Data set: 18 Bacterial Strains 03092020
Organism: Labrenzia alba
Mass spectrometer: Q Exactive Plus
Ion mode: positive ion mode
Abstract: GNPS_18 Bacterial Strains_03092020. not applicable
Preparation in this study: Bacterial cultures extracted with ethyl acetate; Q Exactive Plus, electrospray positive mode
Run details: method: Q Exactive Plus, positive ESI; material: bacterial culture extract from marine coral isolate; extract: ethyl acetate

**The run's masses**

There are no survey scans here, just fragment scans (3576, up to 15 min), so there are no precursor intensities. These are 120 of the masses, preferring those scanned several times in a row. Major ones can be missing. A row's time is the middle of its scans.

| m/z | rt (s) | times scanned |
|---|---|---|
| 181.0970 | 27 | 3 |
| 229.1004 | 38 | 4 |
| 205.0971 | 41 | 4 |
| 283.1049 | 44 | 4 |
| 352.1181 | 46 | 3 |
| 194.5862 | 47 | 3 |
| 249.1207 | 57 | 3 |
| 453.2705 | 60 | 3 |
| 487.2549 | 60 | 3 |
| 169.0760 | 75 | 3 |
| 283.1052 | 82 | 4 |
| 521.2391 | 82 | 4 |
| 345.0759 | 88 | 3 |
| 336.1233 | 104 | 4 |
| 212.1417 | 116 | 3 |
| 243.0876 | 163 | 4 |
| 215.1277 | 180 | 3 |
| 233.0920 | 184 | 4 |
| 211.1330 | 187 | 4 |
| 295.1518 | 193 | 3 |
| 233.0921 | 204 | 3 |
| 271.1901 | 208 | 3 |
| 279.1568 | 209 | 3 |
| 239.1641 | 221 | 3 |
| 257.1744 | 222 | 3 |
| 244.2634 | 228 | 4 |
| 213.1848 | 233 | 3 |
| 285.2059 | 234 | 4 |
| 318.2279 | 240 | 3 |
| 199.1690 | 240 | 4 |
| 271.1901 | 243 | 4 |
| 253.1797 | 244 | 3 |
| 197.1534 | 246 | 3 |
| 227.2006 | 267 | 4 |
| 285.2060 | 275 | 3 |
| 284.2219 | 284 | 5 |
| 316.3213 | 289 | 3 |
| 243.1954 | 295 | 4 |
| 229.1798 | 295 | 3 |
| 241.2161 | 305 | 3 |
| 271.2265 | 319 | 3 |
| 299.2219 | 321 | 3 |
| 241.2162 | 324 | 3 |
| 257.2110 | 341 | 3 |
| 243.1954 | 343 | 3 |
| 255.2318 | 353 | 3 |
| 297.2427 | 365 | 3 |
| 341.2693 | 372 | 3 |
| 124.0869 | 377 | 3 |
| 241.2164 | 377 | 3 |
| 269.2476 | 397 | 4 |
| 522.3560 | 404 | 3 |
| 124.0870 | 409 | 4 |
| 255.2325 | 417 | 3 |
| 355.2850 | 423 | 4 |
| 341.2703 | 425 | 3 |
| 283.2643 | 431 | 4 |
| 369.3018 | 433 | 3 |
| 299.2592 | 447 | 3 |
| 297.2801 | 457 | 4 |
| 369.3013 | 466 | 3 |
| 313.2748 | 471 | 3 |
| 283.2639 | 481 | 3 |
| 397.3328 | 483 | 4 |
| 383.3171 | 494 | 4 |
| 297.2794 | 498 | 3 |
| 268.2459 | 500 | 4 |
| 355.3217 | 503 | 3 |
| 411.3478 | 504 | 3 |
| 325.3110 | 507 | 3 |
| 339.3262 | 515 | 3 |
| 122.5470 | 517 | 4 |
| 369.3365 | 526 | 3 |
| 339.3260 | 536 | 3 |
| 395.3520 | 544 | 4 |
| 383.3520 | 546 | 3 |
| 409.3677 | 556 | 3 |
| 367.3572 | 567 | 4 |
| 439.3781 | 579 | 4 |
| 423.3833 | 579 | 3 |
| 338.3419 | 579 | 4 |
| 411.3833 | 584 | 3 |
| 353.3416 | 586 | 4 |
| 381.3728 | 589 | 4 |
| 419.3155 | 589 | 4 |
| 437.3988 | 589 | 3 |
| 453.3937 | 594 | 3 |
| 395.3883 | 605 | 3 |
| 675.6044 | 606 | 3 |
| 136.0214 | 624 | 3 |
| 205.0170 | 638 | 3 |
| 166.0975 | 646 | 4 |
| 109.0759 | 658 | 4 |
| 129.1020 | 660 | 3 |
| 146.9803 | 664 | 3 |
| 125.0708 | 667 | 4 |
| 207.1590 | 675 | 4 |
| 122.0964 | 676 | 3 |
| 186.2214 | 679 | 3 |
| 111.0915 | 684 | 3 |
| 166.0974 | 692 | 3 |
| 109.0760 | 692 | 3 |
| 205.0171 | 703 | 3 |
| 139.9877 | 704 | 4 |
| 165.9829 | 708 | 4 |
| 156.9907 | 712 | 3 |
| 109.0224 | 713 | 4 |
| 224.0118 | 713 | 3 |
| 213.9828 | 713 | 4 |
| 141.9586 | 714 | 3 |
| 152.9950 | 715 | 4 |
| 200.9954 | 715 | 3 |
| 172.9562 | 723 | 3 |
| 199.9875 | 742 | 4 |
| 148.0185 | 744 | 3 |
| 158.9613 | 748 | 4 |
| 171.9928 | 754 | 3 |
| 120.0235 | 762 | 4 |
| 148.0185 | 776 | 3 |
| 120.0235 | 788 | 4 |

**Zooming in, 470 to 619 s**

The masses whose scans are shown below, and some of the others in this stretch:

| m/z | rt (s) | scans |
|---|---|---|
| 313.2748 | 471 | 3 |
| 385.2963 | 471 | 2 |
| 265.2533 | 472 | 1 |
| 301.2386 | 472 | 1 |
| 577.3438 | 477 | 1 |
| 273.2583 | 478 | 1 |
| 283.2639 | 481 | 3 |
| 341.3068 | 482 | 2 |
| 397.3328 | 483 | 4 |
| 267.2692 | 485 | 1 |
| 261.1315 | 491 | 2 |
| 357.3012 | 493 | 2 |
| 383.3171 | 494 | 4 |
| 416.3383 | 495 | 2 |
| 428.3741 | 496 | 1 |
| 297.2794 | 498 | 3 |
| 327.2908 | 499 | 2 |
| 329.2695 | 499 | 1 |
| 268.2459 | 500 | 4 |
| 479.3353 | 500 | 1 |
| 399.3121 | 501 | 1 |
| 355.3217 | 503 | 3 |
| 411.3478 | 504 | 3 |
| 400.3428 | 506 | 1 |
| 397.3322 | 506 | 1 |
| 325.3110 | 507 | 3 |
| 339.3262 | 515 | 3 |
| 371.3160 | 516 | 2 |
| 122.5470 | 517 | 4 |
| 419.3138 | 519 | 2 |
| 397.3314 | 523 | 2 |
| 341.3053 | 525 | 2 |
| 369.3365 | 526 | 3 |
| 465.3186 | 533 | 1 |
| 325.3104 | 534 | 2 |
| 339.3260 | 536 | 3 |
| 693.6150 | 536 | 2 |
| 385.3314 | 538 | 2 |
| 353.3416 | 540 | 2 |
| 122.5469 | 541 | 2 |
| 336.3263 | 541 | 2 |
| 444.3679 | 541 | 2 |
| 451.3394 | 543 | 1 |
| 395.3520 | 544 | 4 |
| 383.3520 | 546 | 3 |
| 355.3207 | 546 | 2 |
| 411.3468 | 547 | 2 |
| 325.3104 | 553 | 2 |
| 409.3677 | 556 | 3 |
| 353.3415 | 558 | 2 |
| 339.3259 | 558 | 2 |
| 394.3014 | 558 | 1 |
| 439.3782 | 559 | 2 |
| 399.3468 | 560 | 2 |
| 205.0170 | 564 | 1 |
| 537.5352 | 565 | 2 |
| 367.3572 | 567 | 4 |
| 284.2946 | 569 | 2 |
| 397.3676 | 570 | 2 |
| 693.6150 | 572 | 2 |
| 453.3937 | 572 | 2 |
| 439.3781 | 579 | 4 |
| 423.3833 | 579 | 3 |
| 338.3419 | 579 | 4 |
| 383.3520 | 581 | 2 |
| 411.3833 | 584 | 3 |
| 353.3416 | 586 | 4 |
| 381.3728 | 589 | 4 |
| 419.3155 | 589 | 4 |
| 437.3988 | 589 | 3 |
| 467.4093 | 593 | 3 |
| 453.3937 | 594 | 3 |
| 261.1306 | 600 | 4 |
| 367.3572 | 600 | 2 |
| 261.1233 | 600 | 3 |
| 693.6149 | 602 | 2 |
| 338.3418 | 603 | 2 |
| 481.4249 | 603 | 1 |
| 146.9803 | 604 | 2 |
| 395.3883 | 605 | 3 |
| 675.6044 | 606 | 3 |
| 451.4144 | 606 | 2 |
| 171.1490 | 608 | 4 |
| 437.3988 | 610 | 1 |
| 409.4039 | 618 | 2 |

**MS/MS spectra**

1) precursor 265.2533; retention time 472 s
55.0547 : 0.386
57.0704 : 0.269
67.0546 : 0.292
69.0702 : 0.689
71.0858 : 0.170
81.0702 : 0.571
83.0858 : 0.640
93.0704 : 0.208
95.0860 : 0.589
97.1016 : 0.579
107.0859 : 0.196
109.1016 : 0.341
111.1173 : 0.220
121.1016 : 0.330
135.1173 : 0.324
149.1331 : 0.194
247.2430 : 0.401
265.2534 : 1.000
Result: The ion is C18H33O+.
Fragment ions:
265.2534 C18H33O+ precursor
247.2430 C18H31+ loss of H2O
149.1331 C11H17+ loss of C7H16O
135.1173 C10H15+ loss of C8H18O
121.1016 C9H13+ loss of C9H20O
111.1173 C8H15+ loss of C10H18O
109.1016 C8H13+ loss of C10H20O
107.0859 C8H11+ loss of C10H22O
97.1016 C7H13+ loss of C11H20O
95.0860 C7H11+ loss of C11H22O
93.0704 C7H9+ loss of C11H24O
83.0858 C6H11+ loss of C12H22O
81.0702 C6H9+ loss of C12H24O
71.0858 C5H11+ loss of C13H22O
69.0702 C5H9+ loss of C13H24O
67.0546 C5H7+ loss of C13H26O
57.0704 C4H9+
55.0547 C4H7+

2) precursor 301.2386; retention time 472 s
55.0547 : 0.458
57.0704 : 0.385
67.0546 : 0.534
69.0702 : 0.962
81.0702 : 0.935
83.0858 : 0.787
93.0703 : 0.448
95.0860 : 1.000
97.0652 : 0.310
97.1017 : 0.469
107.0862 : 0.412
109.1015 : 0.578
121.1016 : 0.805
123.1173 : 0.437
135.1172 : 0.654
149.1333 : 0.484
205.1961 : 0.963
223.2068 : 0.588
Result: Likely formula C17H32O4 ([M+H]+, ion C17H33O4+).
Fragment ions:
205.1961 C15H25+
149.1333 C11H17+
135.1172 C10H15+
123.1173 C9H15+ loss of C8H18O4
121.1016 C9H13+
109.1015 C8H13+ loss of C9H20O4
107.0862 C8H11+
97.1017 C7H13+
97.0652 C6H9O+
95.0860 C7H11+
93.0703 C7H9+
83.0858 C6H11+
81.0702 C6H9+
69.0702 C5H9+
67.0546 C5H7+
57.0704 C4H9+
55.0547 C4H7+

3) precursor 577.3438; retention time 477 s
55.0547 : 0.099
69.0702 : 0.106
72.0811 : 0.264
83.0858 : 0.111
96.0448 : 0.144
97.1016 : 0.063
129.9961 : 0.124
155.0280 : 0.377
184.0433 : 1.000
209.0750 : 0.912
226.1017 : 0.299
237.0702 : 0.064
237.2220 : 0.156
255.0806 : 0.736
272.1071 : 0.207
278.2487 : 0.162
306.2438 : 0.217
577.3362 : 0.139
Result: By mass alone: 97.1016 C7H13+, 96.0448 C5H6NO+, 83.0858 C6H11+, 72.0811 C4H10N+, 69.0702 C5H9+, 55.0547 C4H7+. Formula candidates: C33H50N2NaO3S+ 0.09. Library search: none.

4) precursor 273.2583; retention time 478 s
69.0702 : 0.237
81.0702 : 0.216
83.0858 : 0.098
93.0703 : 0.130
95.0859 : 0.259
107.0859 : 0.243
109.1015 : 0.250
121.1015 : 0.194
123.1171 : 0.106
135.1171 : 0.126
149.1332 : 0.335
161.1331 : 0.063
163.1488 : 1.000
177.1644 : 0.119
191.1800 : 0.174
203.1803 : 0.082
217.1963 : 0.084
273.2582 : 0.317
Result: The ion is C20H33+.
Fragment ions:
273.2582 C20H33+ precursor
203.1803 C15H23+ loss of C5H10
191.1800 C14H23+ loss of C6H10
177.1644 C13H21+ loss of C7H12
163.1488 C12H19+ loss of C8H14
161.1331 C12H17+ loss of C8H16
149.1332 C11H17+ loss of C9H16
135.1171 C10H15+ loss of C10H18
123.1171 C9H15+ loss of C11H18
121.1015 C9H13+ loss of C11H20
109.1015 C8H13+ loss of C12H20
107.0859 C8H11+ loss of C12H22
95.0859 C7H11+ loss of C13H22
93.0703 C7H9+ loss of C13H24
83.0858 C6H11+ loss of C14H22
81.0702 C6H9+ loss of C14H24
69.0702 C5H9+

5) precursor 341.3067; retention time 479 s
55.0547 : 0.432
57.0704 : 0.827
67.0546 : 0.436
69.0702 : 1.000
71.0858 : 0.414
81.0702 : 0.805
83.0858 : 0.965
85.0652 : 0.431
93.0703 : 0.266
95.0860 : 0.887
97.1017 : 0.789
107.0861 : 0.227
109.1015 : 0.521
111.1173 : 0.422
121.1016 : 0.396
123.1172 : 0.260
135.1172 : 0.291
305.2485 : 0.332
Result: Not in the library, but it fragments like FA 22:1 offset by +1.9793 = +O -CH2. 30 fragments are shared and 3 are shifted. Formula C21H40O3, [M+H]+.
Fragment ions:
135.1172 C10H15+
123.1172 C9H15+
121.1016 C9H13+
111.1173 C8H15+
109.1015 C8H13+
107.0861 C8H11+
97.1017 C7H13+
95.0860 C7H11+
93.0703 C7H9+
85.0652 C5H9O+
83.0858 C6H11+
81.0702 C6H9+
71.0858 C5H11+
69.0702 C5H9+
67.0546 C5H7+
57.0704 C4H9+
55.0547 C4H7+

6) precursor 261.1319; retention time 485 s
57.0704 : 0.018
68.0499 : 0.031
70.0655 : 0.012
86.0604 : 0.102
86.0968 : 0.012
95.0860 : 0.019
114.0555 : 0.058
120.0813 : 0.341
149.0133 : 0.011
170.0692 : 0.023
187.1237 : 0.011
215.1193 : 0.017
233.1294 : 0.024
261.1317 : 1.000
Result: By mass alone: 120.0813 C8H10N+, 114.0555 C5H8NO2+, 95.0860 C7H11+, 86.0604 C4H8NO+, 68.0499 C4H6N+, 57.0704 C4H9+. Often a marker: 120.0813 (phenylalanine immonium); isomers are possible. No confident formula. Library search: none.

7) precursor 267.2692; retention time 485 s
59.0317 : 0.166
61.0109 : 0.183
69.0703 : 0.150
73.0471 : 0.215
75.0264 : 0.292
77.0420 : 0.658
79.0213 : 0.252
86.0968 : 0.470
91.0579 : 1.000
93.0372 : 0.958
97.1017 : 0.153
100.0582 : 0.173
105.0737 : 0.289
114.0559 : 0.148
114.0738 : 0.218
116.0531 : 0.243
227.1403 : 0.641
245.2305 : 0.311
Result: By mass alone: 97.1017 C7H13+, 69.0703 C5H9+. No confident formula. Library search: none.

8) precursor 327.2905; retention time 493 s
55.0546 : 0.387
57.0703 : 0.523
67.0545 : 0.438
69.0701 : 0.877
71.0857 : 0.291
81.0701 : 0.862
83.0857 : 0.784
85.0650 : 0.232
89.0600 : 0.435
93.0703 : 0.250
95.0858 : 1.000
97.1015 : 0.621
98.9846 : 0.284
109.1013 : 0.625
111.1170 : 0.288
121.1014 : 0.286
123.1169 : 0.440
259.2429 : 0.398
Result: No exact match. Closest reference: MG 18:1 ([M+H-H2O]+ 339.2894), shifted by -12.0000 (-C). 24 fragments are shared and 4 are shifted. That gives C20H39O3+. The scaffold is a hypothesis.
Fragment ions:
123.1169 C9H15+
121.1014 C9H13+
111.1170 C8H15+
109.1013 C8H13+
97.1015 C7H13+
95.0858 C7H11+
93.0703 C7H9+
85.0650 C5H9O+
83.0857 C6H11+
81.0701 C6H9+
71.0857 C5H11+
69.0701 C5H9+
67.0545 C5H7+
57.0703 C4H9+
55.0546 C4H7+

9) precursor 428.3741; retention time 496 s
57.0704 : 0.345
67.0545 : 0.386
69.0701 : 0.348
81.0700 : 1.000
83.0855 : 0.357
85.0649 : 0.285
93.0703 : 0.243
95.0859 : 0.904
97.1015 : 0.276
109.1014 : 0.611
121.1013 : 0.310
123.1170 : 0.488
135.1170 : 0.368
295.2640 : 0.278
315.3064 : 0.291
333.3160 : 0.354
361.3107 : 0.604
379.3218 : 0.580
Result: The ion is C25H50NO4+.
Fragment ions:
379.3218 C24H43O3+
361.3107 C24H41O2+
333.3160 C23H41O+
295.2640 C19H35O2+ loss of C6H15NO2
135.1170 C10H15+
123.1170 C9H15+
121.1013 C9H13+
109.1014 C8H13+
97.1015 C7H13+
95.0859 C7H11+
93.0703 C7H9+
85.0649 C5H9O+
83.0855 C6H11+
81.0700 C6H9+
69.0701 C5H9+
67.0545 C5H7+
57.0704 C4H9+

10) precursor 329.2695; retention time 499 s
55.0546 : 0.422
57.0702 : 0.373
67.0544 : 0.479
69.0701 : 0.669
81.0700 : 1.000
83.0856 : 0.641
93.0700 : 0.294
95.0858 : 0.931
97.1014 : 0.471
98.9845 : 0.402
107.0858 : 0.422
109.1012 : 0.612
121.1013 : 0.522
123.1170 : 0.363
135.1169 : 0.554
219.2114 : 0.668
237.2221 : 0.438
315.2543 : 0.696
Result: Likely formula C19H36O4 ([M+H]+, ion C19H37O4+).
Fragment ions:
315.2543 C18H35O4+ loss of CH2
237.2221 C16H29O+ loss of C3H8O3
219.2114 C16H27+
135.1169 C10H15+
123.1170 C9H15+
121.1013 C9H13+
109.1012 C8H13+
107.0858 C8H11+
97.1014 C7H13+
95.0858 C7H11+
93.0700 C7H9+
83.0856 C6H11+
81.0700 C6H9+
69.0701 C5H9+
67.0544 C5H7+
57.0702 C4H9+
55.0546 C4H7+

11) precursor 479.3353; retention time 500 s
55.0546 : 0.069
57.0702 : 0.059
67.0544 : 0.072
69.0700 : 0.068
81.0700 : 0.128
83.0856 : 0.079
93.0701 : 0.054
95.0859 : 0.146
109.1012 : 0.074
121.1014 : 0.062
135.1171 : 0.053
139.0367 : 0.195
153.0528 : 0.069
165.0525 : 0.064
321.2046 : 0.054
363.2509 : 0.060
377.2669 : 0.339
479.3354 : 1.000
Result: Best ion formula, uncertain: C26H48NaO6+. This ion alone may not settle the call.
Fragment ions:
479.3354 C26H48NaO6+ precursor
377.2669 C21H38NaO4+ loss of C5H10O2
363.2509 C20H36NaO4+ loss of C6H12O2
321.2046 C17H30NaO4+ loss of C9H18O2
165.0525 C7H10NaO3+
153.0528 C6H10NaO3+
139.0367 C5H8NaO3+
135.1171 C10H15+
121.1014 C9H13+
109.1012 C8H13+
95.0859 C7H11+
93.0701 C7H9+
83.0856 C6H11+
81.0700 C6H9+
69.0700 C5H9+
67.0544 C5H7+
57.0702 C4H9+
55.0546 C4H7+

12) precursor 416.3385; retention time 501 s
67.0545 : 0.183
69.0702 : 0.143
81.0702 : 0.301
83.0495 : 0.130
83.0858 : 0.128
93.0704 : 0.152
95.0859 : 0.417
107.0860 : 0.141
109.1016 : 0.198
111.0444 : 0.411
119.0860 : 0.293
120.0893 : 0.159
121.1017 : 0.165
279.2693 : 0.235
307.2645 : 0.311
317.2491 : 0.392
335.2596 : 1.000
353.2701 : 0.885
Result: Likely formula C23H42O5 ([M+NH4]+, ion C23H46NO5+).
Fragment ions:
353.2701 C21H37O4+
307.2645 C20H35O2+
279.2693 C19H35O+ loss of C4H11NO4
121.1017 C9H13+
119.0860 C9H11+
111.0444 C6H7O2+
109.1016 C8H13+
107.0860 C8H11+
95.0859 C7H11+
93.0704 C7H9+
83.0858 C6H11+
83.0495 C5H7O+
81.0702 C6H9+
69.0702 C5H9+
67.0545 C5H7+

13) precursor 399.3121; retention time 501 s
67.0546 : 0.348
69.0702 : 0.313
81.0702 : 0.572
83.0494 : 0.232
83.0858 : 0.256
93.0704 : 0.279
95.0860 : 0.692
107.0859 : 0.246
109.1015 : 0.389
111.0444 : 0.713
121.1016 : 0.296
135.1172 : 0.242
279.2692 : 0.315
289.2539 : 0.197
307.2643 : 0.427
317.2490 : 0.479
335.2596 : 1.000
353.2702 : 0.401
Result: Likely formula C23H42O5 ([M+H]+, ion C23H43O5+).
Possible structures for C23H42O5 [M+H]+ (probability):
CCCCCCCCCCCCCCCC1(OC)C=CC(CC(=O)OC)OO1 0.43
not listed 0.57
Fragment ions:
353.2702 C21H37O4+ loss of C2H6O
335.2596 C21H35O3+
307.2643 C20H35O2+ loss of C3H8O3
289.2539 C20H33O+
279.2692 C19H35O+ loss of C4H8O4
135.1172 C10H15+
121.1016 C9H13+
111.0444 C6H7O2+
109.1015 C8H13+
107.0859 C8H11+
95.0860 C7H11+
93.0704 C7H9+
83.0858 C6H11+
83.0494 C5H7O+
81.0702 C6H9+
69.0702 C5H9+
67.0546 C5H7+

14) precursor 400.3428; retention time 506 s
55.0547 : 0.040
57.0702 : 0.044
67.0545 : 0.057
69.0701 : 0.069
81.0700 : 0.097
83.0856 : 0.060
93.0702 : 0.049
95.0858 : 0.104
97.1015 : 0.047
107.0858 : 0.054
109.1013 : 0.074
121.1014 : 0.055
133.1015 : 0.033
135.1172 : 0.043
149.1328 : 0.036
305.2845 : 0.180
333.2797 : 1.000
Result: The ion is C23H46NO4+.
Fragment ions:
333.2797 C22H37O2+
305.2845 C21H37O+
135.1172 C10H15+
121.1014 C9H13+
109.1013 C8H13+
107.0858 C8H11+
97.1015 C7H13+
95.0858 C7H11+
93.0702 C7H9+
83.0856 C6H11+
81.0700 C6H9+
69.0701 C5H9+
67.0545 C5H7+
57.0702 C4H9+

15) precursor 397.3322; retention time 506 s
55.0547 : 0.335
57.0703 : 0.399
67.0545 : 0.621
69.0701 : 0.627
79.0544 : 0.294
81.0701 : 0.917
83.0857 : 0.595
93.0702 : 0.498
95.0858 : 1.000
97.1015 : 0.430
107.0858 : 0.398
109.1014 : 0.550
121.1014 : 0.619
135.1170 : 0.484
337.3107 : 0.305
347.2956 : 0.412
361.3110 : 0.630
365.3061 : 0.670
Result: The ion is C24H45O4+.
Fragment ions:
365.3061 C23H41O3+ loss of CH4O
361.3110 C24H41O2+ loss of 2 H2O
347.2956 C23H39O2+
337.3107 C22H41O2+ loss of C2H4O2
135.1170 C10H15+
121.1014 C9H13+
109.1014 C8H13+
107.0858 C8H11+
97.1015 C7H13+
95.0858 C7H11+
93.0702 C7H9+
83.0857 C6H11+
81.0701 C6H9+
79.0544 C6H7+
69.0701 C5H9+
67.0545 C5H7+
57.0703 C4H9+
55.0547 C4H7+

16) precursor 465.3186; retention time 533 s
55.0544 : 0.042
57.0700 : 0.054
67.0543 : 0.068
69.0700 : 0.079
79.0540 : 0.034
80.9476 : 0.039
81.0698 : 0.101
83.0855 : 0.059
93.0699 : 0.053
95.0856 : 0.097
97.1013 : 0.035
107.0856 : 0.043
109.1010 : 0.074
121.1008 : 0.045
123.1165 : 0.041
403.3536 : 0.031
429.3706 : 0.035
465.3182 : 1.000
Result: By mass alone: 123.1165 C9H15+, 121.1008 C9H13+, 109.1010 C8H13+, 107.0856 C8H11+, 97.1013 C7H13+, 95.0856 C7H11+, 93.0699 C7H9+, 83.0855 C6H11+, 81.0698 C6H9+, 79.0540 C6H7+, 69.0700 C5H9+, 67.0543 C5H7+, 57.0700 C4H9+, 55.0544 C4H7+. Formula candidates: C25H46NaO6+ 0.15. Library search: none.

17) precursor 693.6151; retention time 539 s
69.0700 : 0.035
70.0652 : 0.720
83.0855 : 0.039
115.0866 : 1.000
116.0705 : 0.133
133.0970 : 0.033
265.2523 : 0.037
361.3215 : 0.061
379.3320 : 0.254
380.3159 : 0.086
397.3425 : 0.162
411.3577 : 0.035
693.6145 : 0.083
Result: Likely formula C42H80N2O5 ([M+H]+, ion C42H81N2O5+).
Possible structures for C42H80N2O5 [M+H]+ (probability):
CCCCCCCCCCCCCCCC(CC(=O)NC(CCCN)C(=O)O)OC(=O)CCCCCCCCCC1CC1CCCCCC 0.24
CCCCCCCCCC=CCCCCCCCC(=O)OC(CCCCCCCCC)CCCCCCCC(=O)NC(CCCN)C(=O)O 0.03
CCCCCCCCC=CCCCCCCCCC(=O)OC(CCCCCCCCCCCCCCC)CC(=O)NC(CCCN)C(=O)O (in silico) 0.03
not listed 0.70
Fragment ions:
693.6145 C42H81N2O5+ precursor
397.3425 C23H45N2O3+
380.3159 C23H42NO3+
379.3320 C23H43N2O2+
361.3215 C23H41N2O+
116.0705 C5H10NO2+
115.0866 C5H11N2O+
70.0652 C4H8N+

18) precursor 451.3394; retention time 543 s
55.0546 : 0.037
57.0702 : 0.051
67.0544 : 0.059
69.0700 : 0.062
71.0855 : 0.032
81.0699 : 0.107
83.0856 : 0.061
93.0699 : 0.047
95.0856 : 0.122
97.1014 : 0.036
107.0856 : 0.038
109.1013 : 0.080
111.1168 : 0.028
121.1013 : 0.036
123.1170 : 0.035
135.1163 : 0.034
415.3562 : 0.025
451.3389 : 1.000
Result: Best ion formula, uncertain: C25H48NaO5+. This ion alone may not settle the call.
Fragment ions:
451.3389 C25H48NaO5+ precursor
135.1163 C10H15+
123.1170 C9H15+
121.1013 C9H13+
111.1168 C8H15+
109.1013 C8H13+
107.0856 C8H11+
97.1014 C7H13+
95.0856 C7H11+
93.0699 C7H9+
83.0856 C6H11+
81.0699 C6H9+
71.0855 C5H11+
69.0700 C5H9+
67.0544 C5H7+
57.0702 C4H9+
55.0546 C4H7+

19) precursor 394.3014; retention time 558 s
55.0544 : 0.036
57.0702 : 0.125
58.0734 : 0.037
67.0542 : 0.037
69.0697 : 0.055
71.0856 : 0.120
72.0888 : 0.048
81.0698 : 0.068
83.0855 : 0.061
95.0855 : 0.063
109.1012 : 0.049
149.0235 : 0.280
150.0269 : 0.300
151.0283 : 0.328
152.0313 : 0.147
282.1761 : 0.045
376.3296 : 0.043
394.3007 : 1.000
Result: By mass alone: 109.1012 C8H13+, 95.0855 C7H11+, 83.0855 C6H11+, 81.0698 C6H9+, 71.0856 C5H11+, 69.0697 C5H9+, 67.0542 C5H7+, 57.0702 C4H9+, 55.0544 C4H7+. No confident formula. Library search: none.

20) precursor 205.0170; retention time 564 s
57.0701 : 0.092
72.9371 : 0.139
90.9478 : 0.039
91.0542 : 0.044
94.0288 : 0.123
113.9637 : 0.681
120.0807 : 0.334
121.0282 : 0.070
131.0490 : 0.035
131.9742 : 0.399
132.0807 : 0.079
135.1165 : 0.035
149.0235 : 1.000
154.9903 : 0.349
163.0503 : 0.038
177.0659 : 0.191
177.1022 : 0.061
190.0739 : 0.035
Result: No confident formula. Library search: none.

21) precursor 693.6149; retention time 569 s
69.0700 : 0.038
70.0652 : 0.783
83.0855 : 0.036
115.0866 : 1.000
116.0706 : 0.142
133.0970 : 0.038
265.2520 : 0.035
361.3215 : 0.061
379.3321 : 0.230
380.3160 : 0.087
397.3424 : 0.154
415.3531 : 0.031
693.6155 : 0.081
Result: Likely formula C42H80N2O5 ([M+H]+, ion C42H81N2O5+).
Possible structures for C42H80N2O5 [M+H]+ (probability):
CCCCCCCCCCCCCCCC(CC(=O)NC(CCCN)C(=O)O)OC(=O)CCCCCCCCCC1CC1CCCCCC 0.24
CCCCCCCCCC=CCCCCCCCC(=O)OC(CCCCCCCCC)CCCCCCCC(=O)NC(CCCN)C(=O)O 0.03
CCCCCCCCC=CCCCCCCCCC(=O)OC(CCCCCCCCCCCCCCC)CC(=O)NC(CCCN)C(=O)O (in silico) 0.03
not listed 0.70
Fragment ions:
693.6155 C42H81N2O5+ precursor
397.3424 C23H45N2O3+
380.3160 C23H42NO3+
379.3321 C23H43N2O2+
361.3215 C23H41N2O+
116.0706 C5H10NO2+
115.0866 C5H11N2O+
70.0652 C4H8N+

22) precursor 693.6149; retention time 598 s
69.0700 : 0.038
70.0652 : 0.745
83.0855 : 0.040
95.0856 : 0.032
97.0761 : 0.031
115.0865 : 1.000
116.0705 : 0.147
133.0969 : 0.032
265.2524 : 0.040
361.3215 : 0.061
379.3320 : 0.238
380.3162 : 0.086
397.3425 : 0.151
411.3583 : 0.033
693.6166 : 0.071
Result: Likely formula C42H80N2O5 ([M+H]+, ion C42H81N2O5+).
Possible structures for C42H80N2O5 [M+H]+ (probability):
CCCCCCCCCCCCCCCC(CC(=O)NC(CCCN)C(=O)O)OC(=O)CCCCCCCCCC1CC1CCCCCC 0.24
CCCCCCCCCC=CCCCCCCCC(=O)OC(CCCCCCCCC)CCCCCCCC(=O)NC(CCCN)C(=O)O 0.03
CCCCCCCCC=CCCCCCCCCC(=O)OC(CCCCCCCCCCCCCCC)CC(=O)NC(CCCN)C(=O)O (in silico) 0.03
not listed 0.70
Fragment ions:
693.6166 C42H81N2O5+ precursor
397.3425 C23H45N2O3+
380.3162 C23H42NO3+
379.3320 C23H43N2O2+
361.3215 C23H41N2O+
116.0705 C5H10NO2+
115.0865 C5H11N2O+
83.0855 C6H11+
70.0652 C4H8N+

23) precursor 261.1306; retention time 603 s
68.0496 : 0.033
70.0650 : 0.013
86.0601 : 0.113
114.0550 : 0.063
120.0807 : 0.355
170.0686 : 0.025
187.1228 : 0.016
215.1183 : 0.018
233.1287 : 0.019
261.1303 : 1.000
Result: By mass alone: 120.0807 C8H10N+, 114.0550 C5H8NO2+, 86.0601 C4H8NO+, 68.0496 C4H6N+. Often a marker: 120.0807 (phenylalanine immonium); isomers are possible. No confident formula. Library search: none.

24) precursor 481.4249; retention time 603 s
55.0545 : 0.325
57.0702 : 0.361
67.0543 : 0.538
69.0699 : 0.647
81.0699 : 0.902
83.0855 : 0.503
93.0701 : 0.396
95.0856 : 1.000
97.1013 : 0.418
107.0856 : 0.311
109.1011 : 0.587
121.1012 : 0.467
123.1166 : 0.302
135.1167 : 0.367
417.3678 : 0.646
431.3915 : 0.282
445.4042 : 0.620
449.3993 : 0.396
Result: A weak lead: FA 29:2;O2 methyl ester, C30H56O4, [M+H]+.
Fragment ions:
449.3993 C29H53O3+ loss of CH4O
445.4042 C30H53O2+ loss of 2 H2O
135.1167 C10H15+
123.1166 C9H15+
121.1012 C9H13+
109.1011 C8H13+
107.0856 C8H11+
97.1013 C7H13+
95.0856 C7H11+
93.0701 C7H9+
83.0855 C6H11+
81.0699 C6H9+
69.0699 C5H9+
67.0543 C5H7+
57.0702 C4H9+
55.0545 C4H7+

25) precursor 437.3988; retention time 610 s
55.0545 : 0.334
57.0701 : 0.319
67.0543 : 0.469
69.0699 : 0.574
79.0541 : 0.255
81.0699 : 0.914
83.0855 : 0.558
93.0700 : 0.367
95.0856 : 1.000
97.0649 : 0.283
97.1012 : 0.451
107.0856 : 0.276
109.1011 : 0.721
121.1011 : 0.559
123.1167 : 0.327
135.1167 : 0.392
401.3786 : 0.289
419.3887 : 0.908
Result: The ion is C28H53O3+.
Fragment ions:
419.3887 C28H51O2+ loss of H2O
401.3786 C28H49O+ loss of 2 H2O
135.1167 C10H15+
123.1167 C9H15+
121.1011 C9H13+
109.1011 C8H13+
107.0856 C8H11+
97.1012 C7H13+
97.0649 C6H9O+
95.0856 C7H11+
93.0700 C7H9+
83.0855 C6H11+
81.0699 C6H9+
79.0541 C6H7+
69.0699 C5H9+
67.0543 C5H7+
57.0701 C4H9+
55.0545 C4H7+

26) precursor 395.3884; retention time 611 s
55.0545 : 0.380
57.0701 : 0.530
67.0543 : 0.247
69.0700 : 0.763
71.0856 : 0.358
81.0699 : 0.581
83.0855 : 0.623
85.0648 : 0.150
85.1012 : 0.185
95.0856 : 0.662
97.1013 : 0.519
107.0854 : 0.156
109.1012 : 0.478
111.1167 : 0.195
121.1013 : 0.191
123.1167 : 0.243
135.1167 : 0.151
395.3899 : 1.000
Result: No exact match. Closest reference: FA 22:1 ([M+H]+ 339.3258), shifted by +56.0626 (+C4H8). 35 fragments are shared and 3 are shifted. So [M+H]+ of C26H50O2. Suggests C4H8 more (longer chain).
Fragment ions:
395.3899 C26H51O2+ precursor
135.1167 C10H15+
123.1167 C9H15+
121.1013 C9H13+
111.1167 C8H15+
109.1012 C8H13+
107.0854 C8H11+
97.1013 C7H13+
95.0856 C7H11+
85.1012 C6H13+
85.0648 C5H9O+
83.0855 C6H11+
81.0699 C6H9+
71.0856 C5H11+
69.0700 C5H9+
67.0543 C5H7+
57.0701 C4H9+
55.0545 C4H7+

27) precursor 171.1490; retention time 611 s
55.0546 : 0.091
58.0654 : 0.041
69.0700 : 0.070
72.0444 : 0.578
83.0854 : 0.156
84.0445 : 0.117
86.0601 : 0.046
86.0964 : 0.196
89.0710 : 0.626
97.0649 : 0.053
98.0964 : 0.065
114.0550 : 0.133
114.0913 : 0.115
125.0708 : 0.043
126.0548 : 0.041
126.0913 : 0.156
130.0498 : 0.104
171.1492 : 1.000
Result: Likely formula C9H18N2O ([M+H]+, ion C9H19N2O+).
Possible structures for C9H18N2O [M+H]+ (probability):
3-Cyclohexyl-1,1-dimethylurea, CN(C)C(=O)NC1CCCCC1 0.36
not listed 0.64
Fragment ions:
171.1492 C9H19N2O+ precursor
126.0913 C7H12NO+ loss of C2H7N
114.0913 C6H12NO+ loss of C3H7N
98.0964 C6H12N+ loss of C3H7NO
97.0649 C6H9O+ loss of C3H10N2
89.0710 C3H9N2O+ loss of C6H10
86.0964 C5H12N+ loss of C4H7NO
86.0601 C4H8NO+ loss of C5H11N
84.0445 C4H6NO+ loss of C5H13N
83.0854 C6H11+ loss of C3H8N2O
72.0444 C3H6NO+ loss of C6H13N
69.0700 C5H9+ loss of C4H10N2O
58.0654 C3H8N+ loss of C6H11NO
55.0546 C4H7+ loss of C5H12N2O

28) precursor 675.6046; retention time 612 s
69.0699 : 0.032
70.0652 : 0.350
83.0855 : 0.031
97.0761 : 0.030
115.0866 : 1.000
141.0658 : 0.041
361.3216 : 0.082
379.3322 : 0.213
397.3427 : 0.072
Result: The ion is C42H79N2O4+. This ion alone may not settle the call.
Fragment ions:
397.3427 C23H45N2O3+
379.3322 C23H43N2O2+
361.3216 C23H41N2O+
141.0658 C6H9N2O2+
115.0866 C5H11N2O+
70.0652 C4H8N+

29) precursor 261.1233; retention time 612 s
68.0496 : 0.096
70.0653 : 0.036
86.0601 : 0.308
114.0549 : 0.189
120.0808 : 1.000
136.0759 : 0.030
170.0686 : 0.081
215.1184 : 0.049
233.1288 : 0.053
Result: Formula C14H16N2O3, ion [M+H]+. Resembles cyclo(Phe-4-Hyp) (O=C1NC(Cc2ccccc2)C(=O)N2CC(O)CC12) but not peak for peak; possibly an isomer. Ambiguous: cyclo(-L-Phe-D-6-Hyp) (O=C1C(Cc2ccccc2)NC(=O)C2(O)CCCN12) fits too.
Fragment ions:
233.1288 C13H17N2O2+ loss of CO
215.1184 C13H15N2O+ loss of CH2O2
120.0808 C8H10N+ loss of C6H7NO3
114.0549 C5H8NO2+ loss of C9H9NO

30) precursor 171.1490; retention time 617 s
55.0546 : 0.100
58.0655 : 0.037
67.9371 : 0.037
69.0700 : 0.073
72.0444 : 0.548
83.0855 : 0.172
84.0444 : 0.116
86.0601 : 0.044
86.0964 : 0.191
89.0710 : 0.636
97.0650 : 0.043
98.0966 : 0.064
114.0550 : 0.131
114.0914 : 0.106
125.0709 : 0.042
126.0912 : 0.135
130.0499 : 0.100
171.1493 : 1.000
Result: Likely formula C9H18N2O ([M+H]+, ion C9H19N2O+).
Possible structures for C9H18N2O [M+H]+ (probability):
3-Cyclohexyl-1,1-dimethylurea, CN(C)C(=O)NC1CCCCC1 0.36
not listed 0.64
Fragment ions:
171.1493 C9H19N2O+ precursor
126.0912 C7H12NO+ loss of C2H7N
114.0914 C6H12NO+ loss of C3H7N
98.0966 C6H12N+ loss of C3H7NO
97.0650 C6H9O+ loss of C3H10N2
89.0710 C3H9N2O+ loss of C6H10
86.0964 C5H12N+ loss of C4H7NO
86.0601 C4H8NO+ loss of C5H11N
84.0444 C4H6NO+ loss of C5H13N
83.0855 C6H11+ loss of C3H8N2O
72.0444 C3H6NO+ loss of C6H13N
69.0700 C5H9+ loss of C4H10N2O
58.0655 C3H8N+ loss of C6H11NO
55.0546 C4H7+ loss of C5H12N2O

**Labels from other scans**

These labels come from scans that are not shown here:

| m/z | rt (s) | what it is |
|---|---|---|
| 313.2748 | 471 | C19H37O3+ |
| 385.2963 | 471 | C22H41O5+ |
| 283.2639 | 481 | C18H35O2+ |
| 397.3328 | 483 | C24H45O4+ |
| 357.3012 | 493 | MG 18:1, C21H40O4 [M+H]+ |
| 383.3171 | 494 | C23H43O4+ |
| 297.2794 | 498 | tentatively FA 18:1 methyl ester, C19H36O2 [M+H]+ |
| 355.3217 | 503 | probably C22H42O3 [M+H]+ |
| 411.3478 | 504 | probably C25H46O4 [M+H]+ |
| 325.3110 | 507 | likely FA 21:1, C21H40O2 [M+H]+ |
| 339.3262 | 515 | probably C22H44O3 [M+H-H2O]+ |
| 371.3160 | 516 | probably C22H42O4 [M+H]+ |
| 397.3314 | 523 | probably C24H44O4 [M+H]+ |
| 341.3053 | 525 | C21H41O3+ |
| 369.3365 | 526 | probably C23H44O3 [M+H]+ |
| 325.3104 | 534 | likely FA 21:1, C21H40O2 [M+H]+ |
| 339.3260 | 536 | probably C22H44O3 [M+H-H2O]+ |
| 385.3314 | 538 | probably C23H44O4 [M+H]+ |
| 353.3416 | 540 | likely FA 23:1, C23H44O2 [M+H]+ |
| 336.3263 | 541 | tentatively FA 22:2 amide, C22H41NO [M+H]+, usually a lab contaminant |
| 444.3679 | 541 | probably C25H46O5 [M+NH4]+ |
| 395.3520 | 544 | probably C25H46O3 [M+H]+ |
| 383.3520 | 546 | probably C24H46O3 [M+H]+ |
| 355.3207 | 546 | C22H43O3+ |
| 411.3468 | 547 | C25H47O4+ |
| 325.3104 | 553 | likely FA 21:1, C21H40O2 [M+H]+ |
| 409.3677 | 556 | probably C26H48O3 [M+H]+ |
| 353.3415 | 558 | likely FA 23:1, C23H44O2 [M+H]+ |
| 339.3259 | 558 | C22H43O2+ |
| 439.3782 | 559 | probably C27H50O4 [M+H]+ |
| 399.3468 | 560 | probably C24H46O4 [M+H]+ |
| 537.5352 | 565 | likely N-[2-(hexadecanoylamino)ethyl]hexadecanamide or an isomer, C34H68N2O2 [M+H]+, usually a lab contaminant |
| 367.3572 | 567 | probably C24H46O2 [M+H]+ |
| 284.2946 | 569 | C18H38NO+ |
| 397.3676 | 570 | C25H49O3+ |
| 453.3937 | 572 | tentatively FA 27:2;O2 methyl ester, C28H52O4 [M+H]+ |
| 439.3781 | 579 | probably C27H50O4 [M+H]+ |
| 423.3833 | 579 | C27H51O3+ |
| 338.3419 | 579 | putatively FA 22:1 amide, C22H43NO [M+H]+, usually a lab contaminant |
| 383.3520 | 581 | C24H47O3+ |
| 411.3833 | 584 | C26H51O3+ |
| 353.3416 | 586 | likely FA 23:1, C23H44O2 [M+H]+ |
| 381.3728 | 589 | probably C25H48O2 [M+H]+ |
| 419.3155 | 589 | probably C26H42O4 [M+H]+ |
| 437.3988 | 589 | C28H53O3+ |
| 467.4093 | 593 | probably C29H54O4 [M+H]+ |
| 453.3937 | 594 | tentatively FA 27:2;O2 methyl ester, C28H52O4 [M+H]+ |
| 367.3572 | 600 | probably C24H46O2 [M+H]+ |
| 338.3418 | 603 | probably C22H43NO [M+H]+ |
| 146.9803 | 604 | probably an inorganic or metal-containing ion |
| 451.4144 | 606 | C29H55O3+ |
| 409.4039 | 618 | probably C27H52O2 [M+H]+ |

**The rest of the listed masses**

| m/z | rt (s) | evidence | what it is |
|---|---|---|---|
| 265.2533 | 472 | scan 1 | C18H33O+ |
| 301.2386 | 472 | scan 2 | probably C17H32O4 [M+H]+ |
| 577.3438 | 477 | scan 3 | no label |
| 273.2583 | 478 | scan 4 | C20H33+ |
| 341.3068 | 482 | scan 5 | probably C21H40O3 [M+H]+ |
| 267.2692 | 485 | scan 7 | no label |
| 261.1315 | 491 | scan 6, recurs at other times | no label (perhaps background, or a peak's tail) |
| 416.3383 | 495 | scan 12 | probably C23H42O5 [M+NH4]+ |
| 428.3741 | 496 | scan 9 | C25H50NO4+ |
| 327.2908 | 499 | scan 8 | C20H39O3+ |
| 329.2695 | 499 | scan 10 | probably C19H36O4 [M+H]+ |
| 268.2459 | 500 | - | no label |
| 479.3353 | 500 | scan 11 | tentatively C26H48NaO6+ |
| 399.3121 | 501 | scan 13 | probably C23H42O5 [M+H]+ |
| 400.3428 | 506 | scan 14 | C23H46NO4+ |
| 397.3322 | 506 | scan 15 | C24H45O4+ |
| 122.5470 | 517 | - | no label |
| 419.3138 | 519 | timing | probably [M+Na]+ of the molecule that gives 397.3314 (C24H44O4) |
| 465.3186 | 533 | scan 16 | no label |
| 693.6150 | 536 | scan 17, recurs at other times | probably C42H80N2O5 [M+H]+ (perhaps background, or a peak's tail) |
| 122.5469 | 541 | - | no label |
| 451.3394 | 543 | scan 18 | tentatively C25H48NaO5+ |
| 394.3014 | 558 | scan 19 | no label |
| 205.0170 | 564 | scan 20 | no label |
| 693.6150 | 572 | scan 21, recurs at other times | probably C42H80N2O5 [M+H]+ (perhaps background, or a peak's tail) |
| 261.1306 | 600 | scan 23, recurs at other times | no label (perhaps background, or a peak's tail) |
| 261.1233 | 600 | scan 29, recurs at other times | tentatively cyclo(Phe-4-Hyp) or an isomer, C14H16N2O3 [M+H]+ (perhaps background, or a peak's tail) |
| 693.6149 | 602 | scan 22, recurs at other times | probably C42H80N2O5 [M+H]+ (perhaps background, or a peak's tail) |
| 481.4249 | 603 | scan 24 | tentatively FA 29:2;O2 methyl ester, C30H56O4 [M+H]+ |
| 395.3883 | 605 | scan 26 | probably C26H50O2 [M+H]+ |
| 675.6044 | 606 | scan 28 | probably C42H79N2O4+ |
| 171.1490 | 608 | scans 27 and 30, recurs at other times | probably C9H18N2O [M+H]+ (perhaps background, or a peak's tail) |
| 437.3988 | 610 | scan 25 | C28H53O3+ |

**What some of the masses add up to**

- At 523 s, 2 masses probably come from one molecule, C24H44O4: 397.3314 [M+H]+ and 419.3138 [M+Na]+.